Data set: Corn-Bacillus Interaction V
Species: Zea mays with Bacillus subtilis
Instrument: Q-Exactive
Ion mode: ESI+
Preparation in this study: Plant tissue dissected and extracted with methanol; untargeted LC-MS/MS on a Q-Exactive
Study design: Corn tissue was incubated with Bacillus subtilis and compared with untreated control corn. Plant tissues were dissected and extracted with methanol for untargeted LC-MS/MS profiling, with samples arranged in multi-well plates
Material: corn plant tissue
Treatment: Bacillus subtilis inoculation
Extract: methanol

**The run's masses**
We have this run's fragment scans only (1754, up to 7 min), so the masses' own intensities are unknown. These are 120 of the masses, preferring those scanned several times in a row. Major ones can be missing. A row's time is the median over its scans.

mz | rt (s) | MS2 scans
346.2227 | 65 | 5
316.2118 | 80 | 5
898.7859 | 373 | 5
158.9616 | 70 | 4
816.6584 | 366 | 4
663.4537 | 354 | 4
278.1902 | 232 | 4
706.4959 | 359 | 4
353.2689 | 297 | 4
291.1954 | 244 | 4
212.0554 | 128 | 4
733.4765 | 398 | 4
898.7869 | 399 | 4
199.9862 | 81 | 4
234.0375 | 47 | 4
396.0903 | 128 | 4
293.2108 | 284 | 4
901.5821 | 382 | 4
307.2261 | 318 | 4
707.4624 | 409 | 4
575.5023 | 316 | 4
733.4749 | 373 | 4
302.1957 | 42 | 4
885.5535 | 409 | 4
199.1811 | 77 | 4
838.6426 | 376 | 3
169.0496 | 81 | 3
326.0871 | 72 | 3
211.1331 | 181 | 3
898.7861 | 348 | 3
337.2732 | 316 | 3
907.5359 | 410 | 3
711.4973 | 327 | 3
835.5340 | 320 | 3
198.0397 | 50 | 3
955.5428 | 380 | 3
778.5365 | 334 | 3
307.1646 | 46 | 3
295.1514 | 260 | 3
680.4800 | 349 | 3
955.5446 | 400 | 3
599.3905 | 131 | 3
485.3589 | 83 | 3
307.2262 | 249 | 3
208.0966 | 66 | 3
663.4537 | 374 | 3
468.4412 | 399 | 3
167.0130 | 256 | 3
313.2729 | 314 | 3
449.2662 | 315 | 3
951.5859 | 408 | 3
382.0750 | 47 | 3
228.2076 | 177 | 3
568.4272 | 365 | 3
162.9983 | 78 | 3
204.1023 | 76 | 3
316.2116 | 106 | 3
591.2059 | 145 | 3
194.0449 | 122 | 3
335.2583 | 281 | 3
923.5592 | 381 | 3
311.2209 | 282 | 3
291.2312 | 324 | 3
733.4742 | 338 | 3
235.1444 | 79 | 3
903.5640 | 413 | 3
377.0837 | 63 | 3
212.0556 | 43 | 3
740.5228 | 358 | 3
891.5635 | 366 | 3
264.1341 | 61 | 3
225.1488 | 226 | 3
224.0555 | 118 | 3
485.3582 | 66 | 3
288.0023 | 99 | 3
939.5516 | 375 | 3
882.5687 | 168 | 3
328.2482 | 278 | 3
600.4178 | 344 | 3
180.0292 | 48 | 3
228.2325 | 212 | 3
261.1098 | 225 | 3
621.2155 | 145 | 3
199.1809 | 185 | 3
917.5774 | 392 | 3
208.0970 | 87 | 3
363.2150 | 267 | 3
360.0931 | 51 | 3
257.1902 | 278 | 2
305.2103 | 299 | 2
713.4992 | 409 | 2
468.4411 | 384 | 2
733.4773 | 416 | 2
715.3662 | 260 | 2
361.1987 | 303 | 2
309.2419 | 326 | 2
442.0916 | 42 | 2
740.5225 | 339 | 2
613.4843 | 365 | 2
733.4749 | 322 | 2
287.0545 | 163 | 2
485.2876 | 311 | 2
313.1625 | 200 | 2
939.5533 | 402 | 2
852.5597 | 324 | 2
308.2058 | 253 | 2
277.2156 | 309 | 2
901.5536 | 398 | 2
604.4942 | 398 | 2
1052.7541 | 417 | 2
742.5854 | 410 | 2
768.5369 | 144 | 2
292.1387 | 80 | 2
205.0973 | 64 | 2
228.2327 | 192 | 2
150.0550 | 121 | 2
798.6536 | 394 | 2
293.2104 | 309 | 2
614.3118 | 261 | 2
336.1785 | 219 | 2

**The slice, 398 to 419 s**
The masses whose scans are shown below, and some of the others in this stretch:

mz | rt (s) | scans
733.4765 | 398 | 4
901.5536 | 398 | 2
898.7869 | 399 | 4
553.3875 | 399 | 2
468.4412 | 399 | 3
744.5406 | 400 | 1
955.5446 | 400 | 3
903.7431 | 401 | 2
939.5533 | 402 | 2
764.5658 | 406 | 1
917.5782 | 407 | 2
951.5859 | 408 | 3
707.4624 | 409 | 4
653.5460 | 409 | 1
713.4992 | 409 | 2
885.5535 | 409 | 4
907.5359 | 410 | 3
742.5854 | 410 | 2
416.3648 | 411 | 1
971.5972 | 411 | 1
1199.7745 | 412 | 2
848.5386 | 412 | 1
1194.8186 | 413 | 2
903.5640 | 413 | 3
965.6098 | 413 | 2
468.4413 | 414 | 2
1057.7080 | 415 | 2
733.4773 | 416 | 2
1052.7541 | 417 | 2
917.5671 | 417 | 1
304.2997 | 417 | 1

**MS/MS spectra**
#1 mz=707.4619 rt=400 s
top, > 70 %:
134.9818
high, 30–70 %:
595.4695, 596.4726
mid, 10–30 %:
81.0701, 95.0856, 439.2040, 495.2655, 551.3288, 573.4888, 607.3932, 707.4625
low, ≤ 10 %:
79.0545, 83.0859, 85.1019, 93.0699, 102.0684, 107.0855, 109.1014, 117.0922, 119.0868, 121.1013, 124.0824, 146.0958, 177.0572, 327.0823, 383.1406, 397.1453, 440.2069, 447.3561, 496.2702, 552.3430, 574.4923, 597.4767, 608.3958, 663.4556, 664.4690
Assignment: Ion formula probably C38H69NaO8P+. A better scan would help confirm this.
Assigned peaks:
- 79.0545: C6H7+
- 81.0701: C6H9+
- 83.0859: C6H11+
- 85.1019: C6H13+
- 93.0699: C7H9+
- 95.0856: C7H11+
- 107.0855: C8H11+
- 109.1014: C8H13+
- 121.1013: C9H13+
- 134.9818: CH5NaO4P+
- 573.4888: C37H65O4+ loss of CH4NaO4P
- 707.4625: C38H69NaO8P+ precursor
Possible structures for C38H69O8P [M+Na]+ (probability):
- CCC=CCC=CCC=CCCCCCCCC(=O)OC(COC(=O)CCCCCCCCCCCCCCC)COP(=O)(O)OC, p=0.12
- CCCC=CCC=CCCCCCCCC(=O)OC(COC(=O)CCCCCCCC=CCCCCCCCC)COP(=O)(O)OC, p=0.04
- CCC=CCC=CCC=CCCCCCCCCCC(=O)OC(COC(=O)CCCCCCCCCCCCC)COP(=O)(O)OC, p=0.04
- other, p=0.80

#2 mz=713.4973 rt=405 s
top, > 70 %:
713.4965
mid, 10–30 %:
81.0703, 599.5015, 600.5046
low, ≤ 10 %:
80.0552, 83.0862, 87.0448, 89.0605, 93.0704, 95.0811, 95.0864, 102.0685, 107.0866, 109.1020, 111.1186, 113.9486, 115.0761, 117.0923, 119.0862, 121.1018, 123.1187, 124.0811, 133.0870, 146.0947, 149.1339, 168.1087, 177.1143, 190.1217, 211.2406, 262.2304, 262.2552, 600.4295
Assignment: Small ions: 121.1018 C9H13+, 119.0862 C9H11+, 115.0761 C6H11O2+, 109.1020 C8H13+, 93.0704 C7H9+, 89.0605 C4H9O2+, 87.0448 C4H7O2+, 83.0862 C6H11+, 81.0703 C6H9+. Commonly read as 89.0605 (polyethylene glycol unit), though other structures fit. Formula: undetermined. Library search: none.

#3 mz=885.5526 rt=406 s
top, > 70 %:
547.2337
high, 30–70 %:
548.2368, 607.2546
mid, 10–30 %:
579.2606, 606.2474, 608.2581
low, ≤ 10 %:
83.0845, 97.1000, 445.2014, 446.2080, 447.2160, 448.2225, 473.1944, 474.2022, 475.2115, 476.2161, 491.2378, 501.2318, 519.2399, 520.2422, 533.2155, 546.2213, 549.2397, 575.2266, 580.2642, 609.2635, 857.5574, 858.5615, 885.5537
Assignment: C55H73N4O6+; most likely C55H72N4O6 as [M+H]+. No structure assigned. Likely class: Tetrapyrroles and derivatives.
Assigned peaks:
- 474.2022: C27H28N3O5+
- 519.2399: C32H31N4O3+
- 547.2337: C33H31N4O4+
- 579.2606: C34H35N4O5+
- 606.2474: C35H34N4O6+•
- 607.2546: C35H35N4O6+
- 885.5537: C55H73N4O6+ precursor

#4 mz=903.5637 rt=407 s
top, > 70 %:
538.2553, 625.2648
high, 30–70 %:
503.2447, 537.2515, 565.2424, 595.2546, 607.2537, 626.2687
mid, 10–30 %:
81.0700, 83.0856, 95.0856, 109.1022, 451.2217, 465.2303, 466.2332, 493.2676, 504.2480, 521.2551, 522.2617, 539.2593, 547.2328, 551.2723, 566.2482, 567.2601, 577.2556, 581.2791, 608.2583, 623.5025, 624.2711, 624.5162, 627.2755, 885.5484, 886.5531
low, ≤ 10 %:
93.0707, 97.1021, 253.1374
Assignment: C55H75N4O7+; most likely C55H74N4O7 as [M+H]+. No structure assigned. Likely class: Tetrapyrroles and derivatives. A better scan would help confirm this.
Assigned peaks:
- 81.0700: C6H9+
- 83.0856: C6H11+
- 93.0707: C7H9+
- 95.0856: C7H11+
- 97.1021: C7H13+
- 451.2217: C26H31N2O5+
- 466.2332: C26H32N3O5+
- 537.2515: C32H33N4O4+
- 538.2553: C29H36N3O7+
- 547.2328: C33H31N4O4+
- 551.2723: C31H39N2O7+
- 565.2424: C33H33N4O5+
- 567.2601: C33H35N4O5+
- 577.2556: C37H37O6+
- 581.2791: C36H39NO6+•
- 595.2546: C34H35N4O6+
- 607.2537: C35H35N4O6+
- 624.2711: C36H38N3O7+
- 624.5162: C44H66NO+
- 625.2648: C35H37N4O7+
- 885.5484: C55H73N4O6+ loss of H2O
Possible structures for C55H74N4O7 [M+H]+ (probability):
- C=Cc1c(C)c2cc3nc(c4c5nc(cc6[nH]c(cc1[nH]2)c(C)c6CC)C(C)=C5C(=O)OC4(O)C(=O)OC)C(CCC(=O)OCC=C(C)CCCC(C)CCCC(C)CCCC(C)C)C3C, p=0.09
- CCC1=C(C)C2=NC1=CC1=C(C)C3=C(O)C(O)(C(=O)OC)C(=C4NC(=CC5=NC(=C2)C(C(C)=O)=C5C)C(C)C4CCC(=O)OCC=C(C)CCCC(C)CCCC(C)CCCC(C)C)C3=N1, p=0.05
- other, p=0.86

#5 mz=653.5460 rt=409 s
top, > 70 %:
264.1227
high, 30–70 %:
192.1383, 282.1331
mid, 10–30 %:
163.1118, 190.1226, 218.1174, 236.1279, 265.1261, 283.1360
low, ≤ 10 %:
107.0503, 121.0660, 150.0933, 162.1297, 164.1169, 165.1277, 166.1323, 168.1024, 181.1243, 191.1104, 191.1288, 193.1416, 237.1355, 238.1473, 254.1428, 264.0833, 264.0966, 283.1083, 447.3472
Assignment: Small ions: 165.1277 C11H17O+, 163.1118 C11H15O+. Formula: undetermined. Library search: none.

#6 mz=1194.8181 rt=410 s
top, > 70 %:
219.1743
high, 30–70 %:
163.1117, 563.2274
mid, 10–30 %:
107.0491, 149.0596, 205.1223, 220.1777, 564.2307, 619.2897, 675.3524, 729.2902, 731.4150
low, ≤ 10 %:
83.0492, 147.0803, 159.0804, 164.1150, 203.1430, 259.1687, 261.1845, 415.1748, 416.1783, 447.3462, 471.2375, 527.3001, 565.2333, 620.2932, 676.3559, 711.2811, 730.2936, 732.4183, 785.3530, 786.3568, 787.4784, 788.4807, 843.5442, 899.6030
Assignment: [M+NH4]+ of C73H108O12, probably Antioxidant 1010, CC(C)(C)c1cc(CCC(=O)OCC(COC(=O)CCc2cc(C(C)(C)C)c(O)c(C(C)(C)C)c2)(COC(=O)CCc2cc(C(C)(C)C)c(O)c(C(C)(C)C)c2)COC(=O)CCc2cc(C(C)(C)C)c(O)c(C(C)(C)C)c2)cc(C(C)(C)C)c1O.
Assigned peaks:
- 83.0492: C5H7O+
- 107.0491: C7H7O+ hydroxybenzyl
- 149.0596: C9H9O2+
- 163.1117: C11H15O+
- 203.1430: C14H19O+
- 205.1223: C13H17O2+
- 219.1743: C15H23O+
- 415.1748: C23H27O7+
- 675.3524: C40H51O9+
- 729.2902: C41H45O12+
- 731.4150: C44H59O9+
Possible structures for C73H108O12 [M+NH4]+ (probability):
- Antioxidant 1010, CC(C)(C)c1cc(CCC(=O)OCC(COC(=O)CCc2cc(C(C)(C)C)c(O)c(C(C)(C)C)c2)(COC(=O)CCc2cc(C(C)(C)C)c(O)c(C(C)(C)C)c2)COC(=O)CCc2cc(C(C)(C)C)c(O)c(C(C)(C)C)c2)cc(C(C)(C)C)c1O, p=0.84
- other, p=0.16

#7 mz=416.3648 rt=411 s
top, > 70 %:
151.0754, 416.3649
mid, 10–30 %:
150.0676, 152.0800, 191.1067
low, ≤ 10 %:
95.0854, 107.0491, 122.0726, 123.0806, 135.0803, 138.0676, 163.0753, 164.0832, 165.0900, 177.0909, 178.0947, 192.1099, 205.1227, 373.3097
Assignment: Tentative formulas, best first: C24H51NO2P+ 0.13. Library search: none.

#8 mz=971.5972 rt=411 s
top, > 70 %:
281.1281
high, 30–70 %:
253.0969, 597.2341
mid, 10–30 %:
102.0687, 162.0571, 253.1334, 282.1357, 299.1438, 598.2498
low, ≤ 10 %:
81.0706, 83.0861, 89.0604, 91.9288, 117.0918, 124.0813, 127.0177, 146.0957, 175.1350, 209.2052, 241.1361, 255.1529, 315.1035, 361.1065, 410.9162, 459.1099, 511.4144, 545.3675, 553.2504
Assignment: Small ions: 146.0957 C10H12N+, 117.0918 C6H13O2+, 89.0604 C4H9O2+. Formula: undetermined. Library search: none.

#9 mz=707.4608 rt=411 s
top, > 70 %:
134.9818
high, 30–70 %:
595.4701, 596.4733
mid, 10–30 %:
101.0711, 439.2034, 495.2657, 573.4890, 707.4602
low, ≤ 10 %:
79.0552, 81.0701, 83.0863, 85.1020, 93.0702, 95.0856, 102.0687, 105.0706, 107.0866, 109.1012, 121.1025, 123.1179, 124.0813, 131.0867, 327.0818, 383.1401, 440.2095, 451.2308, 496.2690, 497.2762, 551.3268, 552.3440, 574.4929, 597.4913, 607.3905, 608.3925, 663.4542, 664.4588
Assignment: Ion formula probably C38H69NaO8P+. A better scan would help confirm this.

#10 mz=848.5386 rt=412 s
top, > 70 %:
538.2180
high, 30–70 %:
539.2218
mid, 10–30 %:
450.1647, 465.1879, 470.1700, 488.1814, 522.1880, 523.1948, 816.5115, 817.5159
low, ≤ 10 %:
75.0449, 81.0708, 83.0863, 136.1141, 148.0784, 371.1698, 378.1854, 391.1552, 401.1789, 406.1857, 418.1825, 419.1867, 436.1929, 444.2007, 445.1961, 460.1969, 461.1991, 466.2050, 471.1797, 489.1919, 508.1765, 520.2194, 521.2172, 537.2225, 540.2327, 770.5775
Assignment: Precursor loses CH4O to 816.5115. Small ions: 75.0449 C3H7O2+. Formula: undetermined. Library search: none.

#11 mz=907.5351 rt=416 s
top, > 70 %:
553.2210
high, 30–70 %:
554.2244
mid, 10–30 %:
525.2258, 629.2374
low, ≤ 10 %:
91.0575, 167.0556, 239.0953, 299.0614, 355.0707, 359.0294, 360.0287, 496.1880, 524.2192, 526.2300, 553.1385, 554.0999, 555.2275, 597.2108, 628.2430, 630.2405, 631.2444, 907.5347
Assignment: Comes out with scan 3, and together they fit one molecule, C55H72N4O6, as [M+H]+ there and [M+Na]+ here. The ion is then C55H72N4NaO6+.
Possible structures for C55H72N4O6 [M+Na]+ (probability):
- Pheophytin-b, C=Cc1c(C)c2cc3nc(c4c5[nH]c(cc6nc(cc1[nH]2)C(C=O)=C6CC)c(C)c5C(=O)C4C(=O)OC)C(CCC(=O)OCC=C(C)CCCC(C)CCCC(C)CCCC(C)C)C3C, p=0.13
- other, p=0.87

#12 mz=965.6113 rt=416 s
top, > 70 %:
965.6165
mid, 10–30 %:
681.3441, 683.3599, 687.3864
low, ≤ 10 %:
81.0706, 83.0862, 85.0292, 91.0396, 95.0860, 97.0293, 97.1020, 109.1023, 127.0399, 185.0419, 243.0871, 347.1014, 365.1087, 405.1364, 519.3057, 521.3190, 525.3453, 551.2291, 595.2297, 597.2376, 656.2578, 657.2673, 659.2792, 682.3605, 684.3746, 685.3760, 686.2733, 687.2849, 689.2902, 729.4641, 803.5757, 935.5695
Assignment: Small ions: 97.1020 C7H13+, 95.0860 C7H11+, 91.0396 C3H7O3+, 85.0292 C4H5O2+, 83.0862 C6H11+, 81.0706 C6H9+. Formula: undetermined. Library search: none.

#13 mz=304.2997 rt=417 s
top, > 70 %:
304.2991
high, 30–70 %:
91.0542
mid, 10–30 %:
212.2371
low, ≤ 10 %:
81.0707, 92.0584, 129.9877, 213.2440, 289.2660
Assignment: The ion is C21H38N+. Likely class: Benzene and substituted derivatives.
Assigned peaks:
- 91.0542: C7H7+
- 212.2371: C14H30N+ loss of C7H8
- 304.2991: C21H38N+ precursor

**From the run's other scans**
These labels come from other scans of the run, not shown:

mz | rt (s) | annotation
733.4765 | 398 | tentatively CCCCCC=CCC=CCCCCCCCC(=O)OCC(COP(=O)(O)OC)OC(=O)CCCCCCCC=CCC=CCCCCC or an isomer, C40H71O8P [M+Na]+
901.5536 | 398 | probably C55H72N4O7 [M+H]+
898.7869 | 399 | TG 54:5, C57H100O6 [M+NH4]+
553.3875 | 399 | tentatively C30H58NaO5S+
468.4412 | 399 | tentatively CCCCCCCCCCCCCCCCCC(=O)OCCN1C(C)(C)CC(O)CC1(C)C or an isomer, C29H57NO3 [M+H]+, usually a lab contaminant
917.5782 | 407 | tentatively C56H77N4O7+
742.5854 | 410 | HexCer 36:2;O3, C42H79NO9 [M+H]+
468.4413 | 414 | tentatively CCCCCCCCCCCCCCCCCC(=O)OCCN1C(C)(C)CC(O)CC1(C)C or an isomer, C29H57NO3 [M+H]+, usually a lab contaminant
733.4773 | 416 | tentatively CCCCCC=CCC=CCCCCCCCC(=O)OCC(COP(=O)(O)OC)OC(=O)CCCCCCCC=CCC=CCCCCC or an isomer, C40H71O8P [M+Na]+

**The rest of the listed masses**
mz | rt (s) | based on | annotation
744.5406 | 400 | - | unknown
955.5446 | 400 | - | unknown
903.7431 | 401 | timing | probably [M+Na]+ of the molecule that gives 898.7869 (TG 54:5)
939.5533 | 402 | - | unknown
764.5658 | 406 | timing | probably [M+Na]+ of the molecule that gives 742.5854 (HexCer 36:2;O3)
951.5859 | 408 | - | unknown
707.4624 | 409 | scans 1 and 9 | tentatively C38H69NaO8P+
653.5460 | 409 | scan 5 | unknown
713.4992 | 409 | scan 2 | unknown
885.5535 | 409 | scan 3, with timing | probably [M+H-H2O]+ of the molecule that gives 903.5640 (C55H74N4O7)
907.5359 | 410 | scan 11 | tentatively C55H72N4NaO6+
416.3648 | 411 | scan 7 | unknown
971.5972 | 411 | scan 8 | unknown
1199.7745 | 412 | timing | probably [M+Na]+ of the molecule that gives 1194.8186 (likely Antioxidant 1010), usually a lab contaminant
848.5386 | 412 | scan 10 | unknown
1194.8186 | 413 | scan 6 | likely Antioxidant 1010, C73H108O12 [M+NH4]+, usually a lab contaminant
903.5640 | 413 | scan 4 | probably C55H74N4O7 [M+H]+
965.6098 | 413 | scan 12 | unknown
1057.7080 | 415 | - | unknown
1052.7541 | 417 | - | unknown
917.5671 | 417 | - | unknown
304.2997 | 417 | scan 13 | C21H38N+

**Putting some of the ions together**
- At 399 s, 2 masses probably come from one molecule, TG 54:5 (C57H100O6): 898.7869 [M+NH4]+ and 903.7431 [M+Na]+.
- At 410 s, 2 masses probably come from one molecule, HexCer 36:2;O3 (C42H79NO9): 742.5854 [M+H]+ and 764.5658 [M+Na]+.
- At 413 s, 2 masses probably come from one molecule, likely Antioxidant 1010 (C73H108O12), usually a lab contaminant: 1194.8186 [M+NH4]+ and 1199.7745 [M+Na]+.
- At 413 s, 2 masses probably come from one molecule, C55H74N4O7: 903.5640 [M+H]+ and 885.5535 [M+H-H2O]+.